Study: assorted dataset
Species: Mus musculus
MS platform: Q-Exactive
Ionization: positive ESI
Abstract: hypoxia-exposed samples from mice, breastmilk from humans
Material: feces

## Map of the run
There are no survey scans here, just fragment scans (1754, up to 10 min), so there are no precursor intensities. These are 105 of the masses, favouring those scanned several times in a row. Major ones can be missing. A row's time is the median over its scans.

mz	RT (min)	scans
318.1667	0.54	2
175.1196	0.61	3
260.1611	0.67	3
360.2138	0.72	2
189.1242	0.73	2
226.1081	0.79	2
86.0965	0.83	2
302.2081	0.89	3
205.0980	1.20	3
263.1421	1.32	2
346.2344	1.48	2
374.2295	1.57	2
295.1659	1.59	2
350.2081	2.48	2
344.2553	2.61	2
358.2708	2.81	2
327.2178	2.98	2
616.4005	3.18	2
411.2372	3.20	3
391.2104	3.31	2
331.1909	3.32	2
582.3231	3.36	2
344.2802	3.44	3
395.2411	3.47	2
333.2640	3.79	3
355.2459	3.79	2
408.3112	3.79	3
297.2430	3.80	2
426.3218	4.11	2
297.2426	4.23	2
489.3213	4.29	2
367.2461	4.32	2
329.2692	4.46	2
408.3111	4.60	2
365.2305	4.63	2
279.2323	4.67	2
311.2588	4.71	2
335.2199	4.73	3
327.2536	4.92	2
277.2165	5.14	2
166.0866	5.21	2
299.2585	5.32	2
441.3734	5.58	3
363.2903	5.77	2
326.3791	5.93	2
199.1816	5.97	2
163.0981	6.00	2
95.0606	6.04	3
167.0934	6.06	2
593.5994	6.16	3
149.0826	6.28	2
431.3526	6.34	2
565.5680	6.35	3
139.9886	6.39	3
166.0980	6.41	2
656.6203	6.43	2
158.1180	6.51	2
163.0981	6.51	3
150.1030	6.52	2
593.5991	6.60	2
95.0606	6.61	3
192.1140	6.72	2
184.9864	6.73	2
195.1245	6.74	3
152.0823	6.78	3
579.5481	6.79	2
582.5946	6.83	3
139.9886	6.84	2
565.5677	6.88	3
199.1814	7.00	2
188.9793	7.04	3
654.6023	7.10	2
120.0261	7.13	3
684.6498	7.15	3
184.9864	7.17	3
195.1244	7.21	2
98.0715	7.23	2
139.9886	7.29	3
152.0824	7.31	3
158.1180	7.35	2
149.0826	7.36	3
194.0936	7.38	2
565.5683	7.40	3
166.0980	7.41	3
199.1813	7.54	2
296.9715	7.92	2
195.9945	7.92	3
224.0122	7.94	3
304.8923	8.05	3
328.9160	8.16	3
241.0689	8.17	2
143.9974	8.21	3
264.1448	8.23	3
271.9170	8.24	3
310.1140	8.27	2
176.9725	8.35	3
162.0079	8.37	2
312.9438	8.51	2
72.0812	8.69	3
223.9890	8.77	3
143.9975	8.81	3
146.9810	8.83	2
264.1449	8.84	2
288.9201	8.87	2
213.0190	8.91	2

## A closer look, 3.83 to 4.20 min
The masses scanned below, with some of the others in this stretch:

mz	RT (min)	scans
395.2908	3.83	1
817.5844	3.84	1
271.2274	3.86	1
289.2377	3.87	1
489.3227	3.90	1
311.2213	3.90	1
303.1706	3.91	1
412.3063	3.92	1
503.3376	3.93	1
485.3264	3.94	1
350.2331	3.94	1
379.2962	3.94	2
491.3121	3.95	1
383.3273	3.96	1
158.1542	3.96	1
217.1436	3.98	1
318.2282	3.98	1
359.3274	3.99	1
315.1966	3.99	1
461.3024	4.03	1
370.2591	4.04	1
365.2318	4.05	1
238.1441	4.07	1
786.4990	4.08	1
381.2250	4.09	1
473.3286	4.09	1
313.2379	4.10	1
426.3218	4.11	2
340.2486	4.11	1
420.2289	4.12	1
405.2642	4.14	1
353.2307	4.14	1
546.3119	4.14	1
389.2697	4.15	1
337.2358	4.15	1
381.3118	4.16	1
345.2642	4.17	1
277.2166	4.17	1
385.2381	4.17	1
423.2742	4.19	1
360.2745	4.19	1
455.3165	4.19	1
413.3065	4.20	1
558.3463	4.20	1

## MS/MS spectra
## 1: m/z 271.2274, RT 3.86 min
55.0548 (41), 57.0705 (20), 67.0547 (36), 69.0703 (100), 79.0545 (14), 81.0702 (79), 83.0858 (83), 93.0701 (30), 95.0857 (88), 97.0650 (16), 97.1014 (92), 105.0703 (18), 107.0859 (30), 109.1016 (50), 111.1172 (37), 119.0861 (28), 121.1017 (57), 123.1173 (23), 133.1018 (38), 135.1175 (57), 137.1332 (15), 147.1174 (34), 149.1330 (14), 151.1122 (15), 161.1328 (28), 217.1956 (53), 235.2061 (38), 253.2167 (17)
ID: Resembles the [M+H]+ spectrum of FA 16:1 (m/z 255.2319); the precursor differs by +O. Formula C16H30O3, [M+H]+. Suggests an extra oxygen (hydroxylated or oxidized form). Treat the relationship as a lead only.
Fragment ions:
55.0548 = C4H7+
57.0705 = C4H9+
67.0547 = C5H7+
69.0703 = C5H9+
79.0545 = C6H7+
81.0702 = C6H9+
83.0858 = C6H11+
93.0701 = C7H9+
95.0857 = C7H11+
97.0650 = C6H9O+
97.1014 = C7H13+
107.0859 = C8H11+
109.1016 = C8H13+
111.1172 = C8H15+
121.1017 = C9H13+
123.1173 = C9H15+
135.1175 = C10H15+
137.1332 = C10H17+
149.1330 = C11H17+
235.2061 = C16H27O+ (2 H2O lost)
253.2167 = C16H29O2+ (H2O lost)

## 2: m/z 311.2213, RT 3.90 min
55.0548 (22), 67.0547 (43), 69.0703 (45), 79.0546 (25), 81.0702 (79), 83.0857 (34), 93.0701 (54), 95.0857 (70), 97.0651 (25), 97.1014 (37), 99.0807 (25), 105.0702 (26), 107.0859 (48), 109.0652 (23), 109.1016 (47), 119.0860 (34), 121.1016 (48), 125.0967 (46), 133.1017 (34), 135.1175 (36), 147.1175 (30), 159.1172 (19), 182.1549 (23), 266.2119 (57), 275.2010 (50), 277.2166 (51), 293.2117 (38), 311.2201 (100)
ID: Neutral losses: H2O to 293.2117, 2 H2O to 275.2010. By mass alone: 147.1175 C11H15+, 135.1175 C10H15+, 133.1017 C10H13+, 125.0967 C8H13O+, 121.1016 C9H13+, 119.0860 C9H11+, 109.1016 C8H13+, 109.0652 C7H9O+, 107.0859 C8H11+, 105.0702 C8H9+, 99.0807 C6H11O+, 97.1014 C7H13+, 97.0651 C6H9O+, 95.0857 C7H11+, 93.0701 C7H9+, 83.0857 C6H11+, 81.0702 C6H9+, 79.0546 C6H7+, 69.0703 C5H9+, 67.0547 C5H7+, 55.0548 C4H7+. No formula scored well. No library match.

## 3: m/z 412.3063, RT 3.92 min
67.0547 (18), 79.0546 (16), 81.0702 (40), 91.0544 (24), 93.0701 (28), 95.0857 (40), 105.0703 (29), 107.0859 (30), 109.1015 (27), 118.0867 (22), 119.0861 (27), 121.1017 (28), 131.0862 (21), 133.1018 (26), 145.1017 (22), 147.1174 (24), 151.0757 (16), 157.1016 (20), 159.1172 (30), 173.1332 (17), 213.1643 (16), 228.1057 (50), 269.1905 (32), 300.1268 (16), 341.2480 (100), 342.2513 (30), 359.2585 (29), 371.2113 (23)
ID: Ion formula C23H42NO5+; adduct and structure open. Class: Steroids and steroid derivatives.
Fragment ions:
67.0547 = C5H7+
79.0546 = C6H7+
81.0702 = C6H9+
91.0544 = C7H7+
93.0701 = C7H9+
95.0857 = C7H11+
105.0703 = C8H9+
107.0859 = C8H11+
109.1015 = C8H13+
119.0861 = C9H11+
121.1017 = C9H13+
131.0862 = C10H11+
133.1018 = C10H13+
145.1017 = C11H13+
147.1174 = C11H15+
151.0757 = C9H11O2+
157.1016 = C12H13+
159.1172 = C12H15+
173.1332 = C13H17+
213.1643 = C16H21+
341.2480 = C23H33O2+
359.2585 = C23H35O3+ (2 H2O + NH3 lost)

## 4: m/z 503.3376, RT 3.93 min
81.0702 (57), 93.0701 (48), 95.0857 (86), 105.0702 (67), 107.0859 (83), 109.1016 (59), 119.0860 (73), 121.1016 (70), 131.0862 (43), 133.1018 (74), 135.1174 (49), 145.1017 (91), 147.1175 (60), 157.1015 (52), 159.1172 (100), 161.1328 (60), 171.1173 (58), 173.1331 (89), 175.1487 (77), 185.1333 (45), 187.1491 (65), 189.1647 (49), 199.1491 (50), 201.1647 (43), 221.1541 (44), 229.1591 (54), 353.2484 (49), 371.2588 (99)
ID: By mass alone: 173.1331 C13H17+, 171.1173 C13H15+, 161.1328 C12H17+, 159.1172 C12H15+, 157.1015 C12H13+, 147.1175 C11H15+, 145.1017 C11H13+, 135.1174 C10H15+, 133.1018 C10H13+, 131.0862 C10H11+, 121.1016 C9H13+, 119.0860 C9H11+, 109.1016 C8H13+, 107.0859 C8H11+, 105.0702 C8H9+, 95.0857 C7H11+, 93.0701 C7H9+, 81.0702 C6H9+. No formula scored well. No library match.

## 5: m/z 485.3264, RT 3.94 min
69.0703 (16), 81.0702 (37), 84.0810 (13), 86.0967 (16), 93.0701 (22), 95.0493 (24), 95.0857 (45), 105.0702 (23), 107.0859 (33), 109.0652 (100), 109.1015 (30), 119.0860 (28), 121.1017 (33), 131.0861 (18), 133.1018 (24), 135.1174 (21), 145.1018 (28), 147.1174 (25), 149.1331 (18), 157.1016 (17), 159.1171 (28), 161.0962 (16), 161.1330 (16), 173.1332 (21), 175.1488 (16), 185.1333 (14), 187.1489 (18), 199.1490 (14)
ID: By mass alone: 173.1332 C13H17+, 161.1330 C12H17+, 159.1171 C12H15+, 157.1016 C12H13+, 149.1331 C11H17+, 147.1174 C11H15+, 145.1018 C11H13+, 135.1174 C10H15+, 133.1018 C10H13+, 131.0861 C10H11+, 121.1017 C9H13+, 119.0860 C9H11+, 109.1015 C8H13+, 109.0652 C7H9O+, 107.0859 C8H11+, 105.0702 C8H9+, 95.0857 C7H11+, 95.0493 C6H7O+, 93.0701 C7H9+, 86.0967 C5H12N+, 84.0810 C5H10N+, 81.0702 C6H9+, 69.0703 C5H9+. Commonly read as 86.0967 (leucine or isoleucine immonium), though other structures fit. No formula scored well. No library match.

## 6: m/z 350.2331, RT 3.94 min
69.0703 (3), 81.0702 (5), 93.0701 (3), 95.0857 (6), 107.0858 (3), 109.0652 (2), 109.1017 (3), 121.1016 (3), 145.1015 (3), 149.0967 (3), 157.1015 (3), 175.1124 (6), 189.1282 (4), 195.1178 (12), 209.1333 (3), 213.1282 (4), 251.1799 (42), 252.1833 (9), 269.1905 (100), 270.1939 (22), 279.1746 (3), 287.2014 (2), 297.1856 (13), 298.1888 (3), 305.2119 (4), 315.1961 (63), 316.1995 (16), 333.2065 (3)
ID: Tentatively CC(C)(O)c1ccc2c(c1)C(O)CC1C(C)(C(=O)O)CCCC21C or a related isomer (C20H28O4, [M+NH4]+).
Fragment ions:
81.0702 = C6H9+
95.0857 = C7H11+
175.1124 = C12H15O+
189.1282 = C13H17O+
251.1799 = C19H23+
269.1905 = C19H25O+
297.1856 = C20H25O2+ (2 H2O + NH3 lost)
305.2119 = C19H29O3+ (CH3NO lost)
315.1961 = C20H27O3+ (H2O + NH3 lost)
Chance of each structure for C20H28O4 [M+NH4]+:
CC(C)(O)c1ccc2c(c1)C(O)CC1C(C)(C(=O)O)CCCC21C 28%
CC(CO)c1ccc2c(c1)C(O)CC1C(C)(C(=O)O)CCCC21C 12%
1beta,7beta-Dihydroxydehydroabietic acid, CC(C)c1ccc2c(c1)C(O)CC1C(C)(C(=O)O)CCC(O)C21C 5%
CC(C)(O)c1ccc2c(c1)CCC1C(C)(C(=O)O)CCC(O)C21C 3%
CC(O)(CO)c1ccc2c(c1)CCC1C(C)(C(=O)O)CCCC21C 3%
something else 49%

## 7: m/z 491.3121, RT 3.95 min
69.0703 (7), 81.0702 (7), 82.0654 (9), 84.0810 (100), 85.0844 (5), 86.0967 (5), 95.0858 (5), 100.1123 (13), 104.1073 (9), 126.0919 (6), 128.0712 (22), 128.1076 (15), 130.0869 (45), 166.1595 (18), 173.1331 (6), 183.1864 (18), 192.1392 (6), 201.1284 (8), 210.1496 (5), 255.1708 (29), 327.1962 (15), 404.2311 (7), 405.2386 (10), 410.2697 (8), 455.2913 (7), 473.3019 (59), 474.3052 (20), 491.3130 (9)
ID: Ion formula probably C27H43N2O6+.
Fragment ions:
69.0703 = C5H9+
81.0702 = C6H9+
82.0654 = C5H8N+
84.0810 = C5H10N+
86.0967 = C5H12N+
95.0858 = C7H11+
100.1123 = C6H14N+
104.1073 = C5H14NO+
126.0919 = C7H12NO+
128.0712 = C6H10NO2+
128.1076 = C7H14NO+
130.0869 = C6H12NO2+
166.1595 = C11H20N+
173.1331 = C13H17+
183.1864 = C11H23N2+
192.1392 = C12H18NO+
201.1284 = C14H17O+
210.1496 = C12H20NO2+
255.1708 = C13H23N2O3+
327.1962 = C21H27O3+
405.2386 = C22H33N2O5+ (C5H10O lost)
410.2697 = C26H36NO3+
455.2913 = C27H39N2O4+ (2 H2O lost)
473.3019 = C27H41N2O5+ (H2O lost)
491.3130 = precursor

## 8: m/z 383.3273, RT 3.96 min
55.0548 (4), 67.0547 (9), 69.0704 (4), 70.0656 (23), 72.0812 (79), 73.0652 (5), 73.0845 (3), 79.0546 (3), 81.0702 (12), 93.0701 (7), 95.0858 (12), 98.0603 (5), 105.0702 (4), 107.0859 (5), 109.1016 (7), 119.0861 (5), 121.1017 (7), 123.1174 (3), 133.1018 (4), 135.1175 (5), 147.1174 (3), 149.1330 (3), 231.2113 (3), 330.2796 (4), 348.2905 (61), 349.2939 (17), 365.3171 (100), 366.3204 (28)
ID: Likely formula C22H42N2O3 ([M+H]+, ion C22H43N2O3+).
Fragment ions:
55.0548 = C4H7+
67.0547 = C5H7+
69.0704 = C5H9+
70.0656 = C4H8N+
72.0812 = C4H10N+
73.0652 = C4H9O+
81.0702 = C6H9+
93.0701 = C7H9+
95.0858 = C7H11+
98.0603 = C5H8NO+
107.0859 = C8H11+
109.1016 = C8H13+
119.0861 = C9H11+
121.1017 = C9H13+
133.1018 = C10H13+
135.1175 = C10H15+
348.2905 = C22H38NO2+ (H2O + NH3 lost)
365.3171 = C22H41N2O2+ (H2O lost)

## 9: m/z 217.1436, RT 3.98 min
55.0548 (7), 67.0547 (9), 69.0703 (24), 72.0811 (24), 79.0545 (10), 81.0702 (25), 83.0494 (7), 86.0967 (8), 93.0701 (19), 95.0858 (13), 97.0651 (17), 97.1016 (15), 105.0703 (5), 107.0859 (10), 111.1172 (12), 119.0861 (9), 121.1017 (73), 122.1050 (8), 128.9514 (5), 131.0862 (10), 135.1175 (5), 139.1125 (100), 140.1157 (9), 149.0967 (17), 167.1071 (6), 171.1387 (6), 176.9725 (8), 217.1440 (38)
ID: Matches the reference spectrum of 10-Methoxy-10-oxodecanoic acid. Formula C11H20O4, ion [M+H]+, structure O(C)C(=O)CCCCCCCCC(=O)O. Lipid shorthand: FA 10:1;O2 methyl ester. Compound class: Organic acids and derivatives / Hydroxy acids and derivatives.
Fragment ions:
55.0548 = C4H7+
67.0547 = C5H7+
69.0703 = C5H9+
79.0545 = C6H7+
81.0702 = C6H9+
83.0494 = C5H7O+
93.0701 = C7H9+
95.0858 = C7H11+
97.0651 = C6H9O+
97.1016 = C7H13+
105.0703 = C8H9+
107.0859 = C8H11+
111.1172 = C8H15+
119.0861 = C9H11+
121.1017 = C9H13+
131.0862 = C10H11+
139.1125 = C9H15O+ (C2H6O3 lost)
149.0967 = C10H13O+
167.1071 = C10H15O2+
171.1387 = C10H19O2+ (CH2O2 lost)
217.1440 = precursor

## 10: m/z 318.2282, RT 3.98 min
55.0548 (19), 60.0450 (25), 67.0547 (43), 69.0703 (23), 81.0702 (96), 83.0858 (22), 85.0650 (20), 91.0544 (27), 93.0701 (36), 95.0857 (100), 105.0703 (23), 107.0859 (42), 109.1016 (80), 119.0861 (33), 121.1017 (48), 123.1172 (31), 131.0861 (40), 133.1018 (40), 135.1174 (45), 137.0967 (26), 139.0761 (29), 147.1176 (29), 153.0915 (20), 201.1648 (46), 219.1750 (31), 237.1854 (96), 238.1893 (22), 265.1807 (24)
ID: Ion formula C16H32NO5+; adduct and structure open.
Fragment ions:
55.0548 = C4H7+
67.0547 = C5H7+
69.0703 = C5H9+
81.0702 = C6H9+
83.0858 = C6H11+
85.0650 = C5H9O+
91.0544 = C7H7+
93.0701 = C7H9+
95.0857 = C7H11+
105.0703 = C8H9+
107.0859 = C8H11+
109.1016 = C8H13+
119.0861 = C9H11+
121.1017 = C9H13+
123.1172 = C9H15+
131.0861 = C10H11+
133.1018 = C10H13+
135.1174 = C10H15+
137.0967 = C9H13O+
139.0761 = C8H11O2+
147.1176 = C11H15+
153.0915 = C9H13O2+
201.1648 = C15H21+
219.1750 = C15H23O+
237.1854 = C15H25O2+
265.1807 = C16H25O3+ (2 H2O + NH3 lost)

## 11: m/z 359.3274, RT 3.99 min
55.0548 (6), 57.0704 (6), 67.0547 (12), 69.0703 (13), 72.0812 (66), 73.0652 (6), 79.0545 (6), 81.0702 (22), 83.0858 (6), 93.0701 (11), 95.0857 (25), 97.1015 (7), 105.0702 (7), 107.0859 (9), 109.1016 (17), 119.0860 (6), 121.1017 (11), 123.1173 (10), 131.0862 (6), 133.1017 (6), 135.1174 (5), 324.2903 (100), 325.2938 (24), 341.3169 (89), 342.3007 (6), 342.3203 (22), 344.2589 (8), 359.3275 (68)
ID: Likely formula C20H42N2O3 ([M+H]+, ion C20H43N2O3+).
Fragment ions:
55.0548 = C4H7+
57.0704 = C4H9+
67.0547 = C5H7+
69.0703 = C5H9+
72.0812 = C4H10N+
73.0652 = C4H9O+
79.0545 = C6H7+
81.0702 = C6H9+
83.0858 = C6H11+
93.0701 = C7H9+
95.0857 = C7H11+
97.1015 = C7H13+
105.0702 = C8H9+
107.0859 = C8H11+
109.1016 = C8H13+
119.0860 = C9H11+
121.1017 = C9H13+
123.1173 = C9H15+
131.0862 = C10H11+
133.1017 = C10H13+
135.1174 = C10H15+
324.2903 = C20H38NO2+ (H2O + NH3 lost)
341.3169 = C20H41N2O2+ (H2O lost)
342.3007 = C20H40NO3+ (NH3 lost)
359.3275 = precursor
Chance of each structure for C20H42N2O3 [M+H]+:
NCCCCNC(=O)CCCCCCCCC(O)CCCCCCO (in silico) 9%
NCCCCNC(=O)CCCCCCCC(O)CCCCCCCO (in silico) 7%
something else 84%

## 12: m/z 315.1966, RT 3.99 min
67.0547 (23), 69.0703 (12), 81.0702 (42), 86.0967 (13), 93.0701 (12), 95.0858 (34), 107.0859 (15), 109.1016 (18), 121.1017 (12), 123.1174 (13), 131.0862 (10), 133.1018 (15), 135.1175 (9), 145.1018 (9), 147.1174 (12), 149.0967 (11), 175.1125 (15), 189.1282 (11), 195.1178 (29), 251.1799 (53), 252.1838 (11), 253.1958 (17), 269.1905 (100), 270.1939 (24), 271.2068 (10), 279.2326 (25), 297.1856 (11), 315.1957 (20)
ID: Appears at about the same time as scan 6, and the two masses fit one molecule, C20H28O4, as [M+NH4]+ there and [M+H-H2O]+ here. From this scan alone: Neutral losses: H2O to 297.1856, CO2 to 271.2068, CH2O2 to 269.1905, CH2O2 + H2O to 251.1799. By mass alone: 149.0967 C10H13O+, 147.1174 C11H15+, 145.1018 C11H13+, 135.1175 C10H15+, 133.1018 C10H13+, 131.0862 C10H11+, 123.1174 C9H15+, 121.1017 C9H13+, 109.1016 C8H13+, 107.0859 C8H11+, 95.0858 C7H11+, 93.0701 C7H9+, 86.0967 C5H12N+, 81.0702 C6H9+, 69.0703 C5H9+, 67.0547 C5H7+. No formula scored well. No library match.

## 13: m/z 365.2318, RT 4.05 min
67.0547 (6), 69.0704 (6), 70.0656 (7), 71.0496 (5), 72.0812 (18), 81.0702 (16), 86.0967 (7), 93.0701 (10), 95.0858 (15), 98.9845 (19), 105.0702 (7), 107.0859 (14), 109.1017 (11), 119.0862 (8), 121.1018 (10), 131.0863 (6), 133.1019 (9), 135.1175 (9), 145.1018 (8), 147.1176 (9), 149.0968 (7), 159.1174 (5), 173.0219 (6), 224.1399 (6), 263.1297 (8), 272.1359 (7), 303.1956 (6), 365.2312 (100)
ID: By mass alone: 159.1174 C12H15+, 149.0968 C10H13O+, 147.1176 C11H15+, 145.1018 C11H13+, 135.1175 C10H15+, 133.1019 C10H13+, 131.0863 C10H11+, 121.1018 C9H13+, 119.0862 C9H11+, 109.1017 C8H13+, 107.0859 C8H11+, 105.0702 C8H9+, 95.0858 C7H11+, 93.0701 C7H9+, 86.0967 C5H12N+, 81.0702 C6H9+, 72.0812 C4H10N+, 71.0496 C4H7O+, 70.0656 C4H8N+, 69.0704 C5H9+, 67.0547 C5H7+. Commonly read as 86.0967 (leucine or isoleucine immonium), 70.0656 (proline immonium), though other structures fit. No formula scored well. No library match.

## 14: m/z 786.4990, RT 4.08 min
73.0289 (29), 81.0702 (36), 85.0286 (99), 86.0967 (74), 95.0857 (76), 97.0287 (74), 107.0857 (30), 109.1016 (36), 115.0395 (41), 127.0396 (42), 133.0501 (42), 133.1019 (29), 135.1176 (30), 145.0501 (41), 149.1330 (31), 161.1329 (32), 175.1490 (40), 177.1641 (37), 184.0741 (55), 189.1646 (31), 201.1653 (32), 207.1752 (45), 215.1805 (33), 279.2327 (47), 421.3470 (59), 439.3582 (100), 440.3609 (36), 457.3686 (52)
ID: By mass alone: 161.1329 C12H17+, 149.1330 C11H17+, 145.0501 C6H9O4+, 135.1176 C10H15+, 133.1019 C10H13+, 133.0501 C5H9O4+, 127.0396 C6H7O3+, 115.0395 C5H7O3+, 109.1016 C8H13+, 107.0857 C8H11+, 97.0287 C5H5O2+, 95.0857 C7H11+, 86.0967 C5H12N+, 85.0286 C4H5O2+, 81.0702 C6H9+, 73.0289 C3H5O2+. No formula scored well. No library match.

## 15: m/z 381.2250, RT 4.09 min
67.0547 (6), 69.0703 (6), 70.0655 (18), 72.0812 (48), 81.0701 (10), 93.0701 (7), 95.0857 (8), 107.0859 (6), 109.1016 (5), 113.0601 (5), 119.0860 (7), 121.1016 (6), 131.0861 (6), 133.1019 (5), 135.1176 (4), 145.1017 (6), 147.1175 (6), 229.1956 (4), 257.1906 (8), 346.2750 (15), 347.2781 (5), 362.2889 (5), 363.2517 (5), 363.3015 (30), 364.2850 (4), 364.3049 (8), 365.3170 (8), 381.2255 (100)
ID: By mass alone: 147.1175 C11H15+, 145.1017 C11H13+, 135.1176 C10H15+, 133.1019 C10H13+, 131.0861 C10H11+, 121.1016 C9H13+, 119.0860 C9H11+, 113.0601 C6H9O2+, 109.1016 C8H13+, 107.0859 C8H11+, 95.0857 C7H11+, 93.0701 C7H9+, 81.0701 C6H9+, 72.0812 C4H10N+, 70.0655 C4H8N+, 69.0703 C5H9+, 67.0547 C5H7+. Commonly read as 70.0655 (proline immonium), though other structures fit. No formula scored well. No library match.

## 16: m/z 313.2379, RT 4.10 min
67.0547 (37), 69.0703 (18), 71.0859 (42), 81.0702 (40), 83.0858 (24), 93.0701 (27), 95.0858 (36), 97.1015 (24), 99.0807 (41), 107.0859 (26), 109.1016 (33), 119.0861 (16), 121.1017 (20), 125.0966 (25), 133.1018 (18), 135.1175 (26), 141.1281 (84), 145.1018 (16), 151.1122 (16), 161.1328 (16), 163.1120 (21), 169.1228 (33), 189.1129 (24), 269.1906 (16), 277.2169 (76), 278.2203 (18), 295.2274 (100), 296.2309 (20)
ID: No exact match. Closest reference: FA 18:2;O ([M+H]+ 297.2424), shifted by +15.9949 (+O). Ion C18H33O4+, neutral C18H32O4. The scaffold is a hypothesis.
Fragment ions:
67.0547 = C5H7+
69.0703 = C5H9+
71.0859 = C5H11+
81.0702 = C6H9+
83.0858 = C6H11+
93.0701 = C7H9+
95.0858 = C7H11+
97.1015 = C7H13+
99.0807 = C6H11O+
107.0859 = C8H11+
109.1016 = C8H13+
119.0861 = C9H11+
121.1017 = C9H13+
125.0966 = C8H13O+
133.1018 = C10H13+
135.1175 = C10H15+
145.1018 = C11H13+
151.1122 = C10H15O+
161.1328 = C12H17+
163.1120 = C11H15O+
169.1228 = C10H17O2+
277.2169 = C18H29O2+ (2 H2O lost)
295.2274 = C18H31O3+ (H2O lost)

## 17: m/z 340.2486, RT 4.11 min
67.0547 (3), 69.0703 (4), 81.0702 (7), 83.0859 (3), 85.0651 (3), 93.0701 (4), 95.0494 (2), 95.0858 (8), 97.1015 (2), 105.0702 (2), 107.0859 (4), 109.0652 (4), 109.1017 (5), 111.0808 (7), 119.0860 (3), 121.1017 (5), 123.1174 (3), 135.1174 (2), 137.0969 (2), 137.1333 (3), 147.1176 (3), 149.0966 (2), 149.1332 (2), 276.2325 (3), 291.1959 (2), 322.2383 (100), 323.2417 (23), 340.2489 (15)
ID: Likely formula C19H33NO4 ([M+H]+, ion C19H34NO4+).
Fragment ions:
69.0703 = C5H9+
81.0702 = C6H9+
95.0858 = C7H11+
107.0859 = C8H11+
109.0652 = C7H9O+
109.1017 = C8H13+
111.0808 = C7H11O+
121.1017 = C9H13+
322.2383 = C19H32NO3+ (H2O lost)
340.2489 = precursor

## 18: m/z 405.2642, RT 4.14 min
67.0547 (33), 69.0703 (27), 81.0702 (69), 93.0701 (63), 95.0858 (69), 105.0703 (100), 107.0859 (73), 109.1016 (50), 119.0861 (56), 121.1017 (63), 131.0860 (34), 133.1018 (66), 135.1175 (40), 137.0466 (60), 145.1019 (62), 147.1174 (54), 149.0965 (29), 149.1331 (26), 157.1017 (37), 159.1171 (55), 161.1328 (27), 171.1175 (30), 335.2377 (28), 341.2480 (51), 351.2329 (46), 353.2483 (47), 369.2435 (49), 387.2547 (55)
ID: Ion formula C24H37O5+; adduct and structure open.
Fragment ions:
67.0547 = C5H7+
69.0703 = C5H9+
81.0702 = C6H9+
93.0701 = C7H9+
95.0858 = C7H11+
105.0703 = C8H9+
107.0859 = C8H11+
109.1016 = C8H13+
119.0861 = C9H11+
121.1017 = C9H13+
131.0860 = C10H11+
133.1018 = C10H13+
135.1175 = C10H15+
145.1019 = C11H13+
147.1174 = C11H15+
149.0965 = C10H13O+
149.1331 = C11H17+
157.1017 = C12H13+
159.1171 = C12H15+
161.1328 = C12H17+
171.1175 = C13H15+
341.2480 = C23H33O2+ (CH2O2 + H2O lost)
351.2329 = C24H31O2+ (3 H2O lost)
369.2435 = C24H33O3+ (2 H2O lost)
387.2547 = C24H35O4+ (H2O lost)

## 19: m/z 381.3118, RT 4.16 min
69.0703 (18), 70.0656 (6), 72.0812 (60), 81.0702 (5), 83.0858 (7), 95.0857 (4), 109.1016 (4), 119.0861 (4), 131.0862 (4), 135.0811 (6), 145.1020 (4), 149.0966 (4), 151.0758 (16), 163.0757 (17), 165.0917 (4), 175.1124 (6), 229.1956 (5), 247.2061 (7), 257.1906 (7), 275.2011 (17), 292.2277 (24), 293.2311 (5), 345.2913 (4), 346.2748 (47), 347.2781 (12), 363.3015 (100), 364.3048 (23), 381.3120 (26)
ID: Likely formula C22H40N2O3 ([M+H]+, ion C22H41N2O3+).
Fragment ions:
69.0703 = C5H9+
70.0656 = C4H8N+
72.0812 = C4H10N+
81.0702 = C6H9+
83.0858 = C6H11+
95.0857 = C7H11+
109.1016 = C8H13+
131.0862 = C10H11+
135.0811 = C9H11O+
149.0966 = C10H13O+
151.0758 = C9H11O2+
163.0757 = C10H11O2+
165.0917 = C10H13O2+
175.1124 = C12H15O+
247.2061 = C17H27O+
292.2277 = C18H30NO2+ (C4H11NO lost)
346.2748 = C22H36NO2+ (H2O + NH3 lost)
363.3015 = C22H39N2O2+ (H2O lost)
381.3120 = precursor

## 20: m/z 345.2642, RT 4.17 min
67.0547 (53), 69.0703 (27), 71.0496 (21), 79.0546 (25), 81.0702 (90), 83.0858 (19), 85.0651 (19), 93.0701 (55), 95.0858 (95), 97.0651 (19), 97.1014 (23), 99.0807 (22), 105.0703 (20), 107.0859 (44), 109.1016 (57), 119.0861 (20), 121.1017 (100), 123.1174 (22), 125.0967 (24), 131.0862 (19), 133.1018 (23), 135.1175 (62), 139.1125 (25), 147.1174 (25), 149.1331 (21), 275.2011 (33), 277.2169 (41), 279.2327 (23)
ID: Likely formula C19H36O5 ([M+H]+, ion C19H37O5+). Class: Fatty Acyls.
Fragment ions:
67.0547 = C5H7+
69.0703 = C5H9+
71.0496 = C4H7O+
79.0546 = C6H7+
81.0702 = C6H9+
83.0858 = C6H11+
85.0651 = C5H9O+
93.0701 = C7H9+
95.0858 = C7H11+
97.0651 = C6H9O+
97.1014 = C7H13+
99.0807 = C6H11O+
105.0703 = C8H9+
107.0859 = C8H11+
109.1016 = C8H13+
119.0861 = C9H11+
121.1017 = C9H13+
123.1174 = C9H15+
125.0967 = C8H13O+
131.0862 = C10H11+
133.1018 = C10H13+
135.1175 = C10H15+
139.1125 = C9H15O+
147.1174 = C11H15+
149.1331 = C11H17+
275.2011 = C18H27O2+
277.2169 = C18H29O2+
279.2327 = C18H31O2+

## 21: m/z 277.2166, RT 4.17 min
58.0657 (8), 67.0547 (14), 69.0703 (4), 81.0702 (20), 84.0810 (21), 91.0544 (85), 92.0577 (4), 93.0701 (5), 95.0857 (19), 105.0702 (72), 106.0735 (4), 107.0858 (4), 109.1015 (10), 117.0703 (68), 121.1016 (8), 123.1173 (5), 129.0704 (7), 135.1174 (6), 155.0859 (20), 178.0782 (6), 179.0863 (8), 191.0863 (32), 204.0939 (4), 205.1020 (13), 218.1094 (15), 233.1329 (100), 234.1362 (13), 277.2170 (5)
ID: Elutes with scan 16, and the two masses fit one molecule, C18H32O4, as [M+H]+ there and [M+H-2H2O]+ here. Without that clue: By mass alone: 135.1174 C10H15+, 121.1016 C9H13+, 117.0703 C9H9+, 109.1015 C8H13+, 105.0702 C8H9+, 95.0857 C7H11+, 93.0701 C7H9+, 91.0544 C7H7+, 84.0810 C5H10N+, 81.0702 C6H9+, 67.0547 C5H7+, 58.0657 C3H8N+. Commonly read as 91.0544 (benzyl or tropylium), 84.0810 (lysine or pipecolate immonium), though other structures fit. No formula scored well. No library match.

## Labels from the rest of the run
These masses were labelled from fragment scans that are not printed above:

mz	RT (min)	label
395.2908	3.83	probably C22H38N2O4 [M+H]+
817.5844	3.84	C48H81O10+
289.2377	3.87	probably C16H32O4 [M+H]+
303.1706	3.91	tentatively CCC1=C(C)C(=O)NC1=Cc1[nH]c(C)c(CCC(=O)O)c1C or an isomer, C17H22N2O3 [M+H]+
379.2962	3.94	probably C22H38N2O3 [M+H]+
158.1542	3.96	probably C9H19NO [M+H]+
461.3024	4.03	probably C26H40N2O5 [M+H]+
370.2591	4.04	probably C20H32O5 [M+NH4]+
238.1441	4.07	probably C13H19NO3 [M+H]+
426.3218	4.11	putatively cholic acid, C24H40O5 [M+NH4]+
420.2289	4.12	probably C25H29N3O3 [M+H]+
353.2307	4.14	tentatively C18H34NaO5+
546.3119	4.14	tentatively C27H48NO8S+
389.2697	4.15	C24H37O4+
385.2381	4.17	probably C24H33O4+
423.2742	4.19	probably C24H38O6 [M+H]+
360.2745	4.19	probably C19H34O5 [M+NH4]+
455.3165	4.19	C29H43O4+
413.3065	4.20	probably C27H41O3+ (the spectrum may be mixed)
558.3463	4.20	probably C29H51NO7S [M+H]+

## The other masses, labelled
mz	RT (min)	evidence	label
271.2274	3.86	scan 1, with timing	probably [M+H-H2O]+ of the molecule that gives 289.2377 (C16H32O4)
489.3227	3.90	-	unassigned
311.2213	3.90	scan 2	unassigned
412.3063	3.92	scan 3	C23H42NO5+
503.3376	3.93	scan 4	unassigned
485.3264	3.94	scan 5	unassigned
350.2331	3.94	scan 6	tentatively CC(C)(O)c1ccc2c(c1)C(O)CC1C(C)(C(=O)O)CCCC21C or an isomer, C20H28O4 [M+NH4]+
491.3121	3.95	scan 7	tentatively C27H43N2O6+
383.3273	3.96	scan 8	probably C22H42N2O3 [M+H]+
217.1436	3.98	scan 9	putatively 10-Methoxy-10-oxodecanoic acid, C11H20O4 [M+H]+, usually a lab contaminant
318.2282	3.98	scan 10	C16H32NO5+
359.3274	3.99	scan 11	probably C20H42N2O3 [M+H]+
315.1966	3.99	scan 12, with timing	probably [M+H-H2O]+ of the molecule that gives 350.2331 (C20H28O4)
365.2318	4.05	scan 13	unassigned
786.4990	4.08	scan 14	unassigned
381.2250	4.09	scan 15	unassigned
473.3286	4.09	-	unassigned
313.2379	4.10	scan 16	probably C18H32O4 [M+H]+
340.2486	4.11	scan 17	probably C19H33NO4 [M+H]+
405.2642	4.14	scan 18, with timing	probably [M+H-H2O]+ of the molecule that gives 423.2742 (C24H38O6)
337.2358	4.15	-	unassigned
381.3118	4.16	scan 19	probably C22H40N2O3 [M+H]+
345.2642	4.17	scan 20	probably C19H36O5 [M+H]+
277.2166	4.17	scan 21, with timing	probably [M+H-2H2O]+ of the molecule that gives 313.2379 (C18H32O4)

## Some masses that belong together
- At 3.87 min, 2 masses probably come from one molecule, C16H32O4: 289.2377 [M+H]+ and 271.2274 [M+H-H2O]+.
- At 3.94 min, 2 masses probably come from one molecule, tentatively CC(C)(O)c1ccc2c(c1)C(O)CC1C(C)(C(=O)O)CCCC21C or an isomer (C20H28O4): 350.2331 [M+NH4]+ and 315.1966 [M+H-H2O]+.
- At 4.10 min, 2 masses probably come from one molecule, C18H32O4: 313.2379 [M+H]+ and 277.2166 [M+H-2H2O]+.
- At 4.19 min, 2 masses probably come from one molecule, C24H38O6: 423.2742 [M+H]+ and 405.2642 [M+H-H2O]+.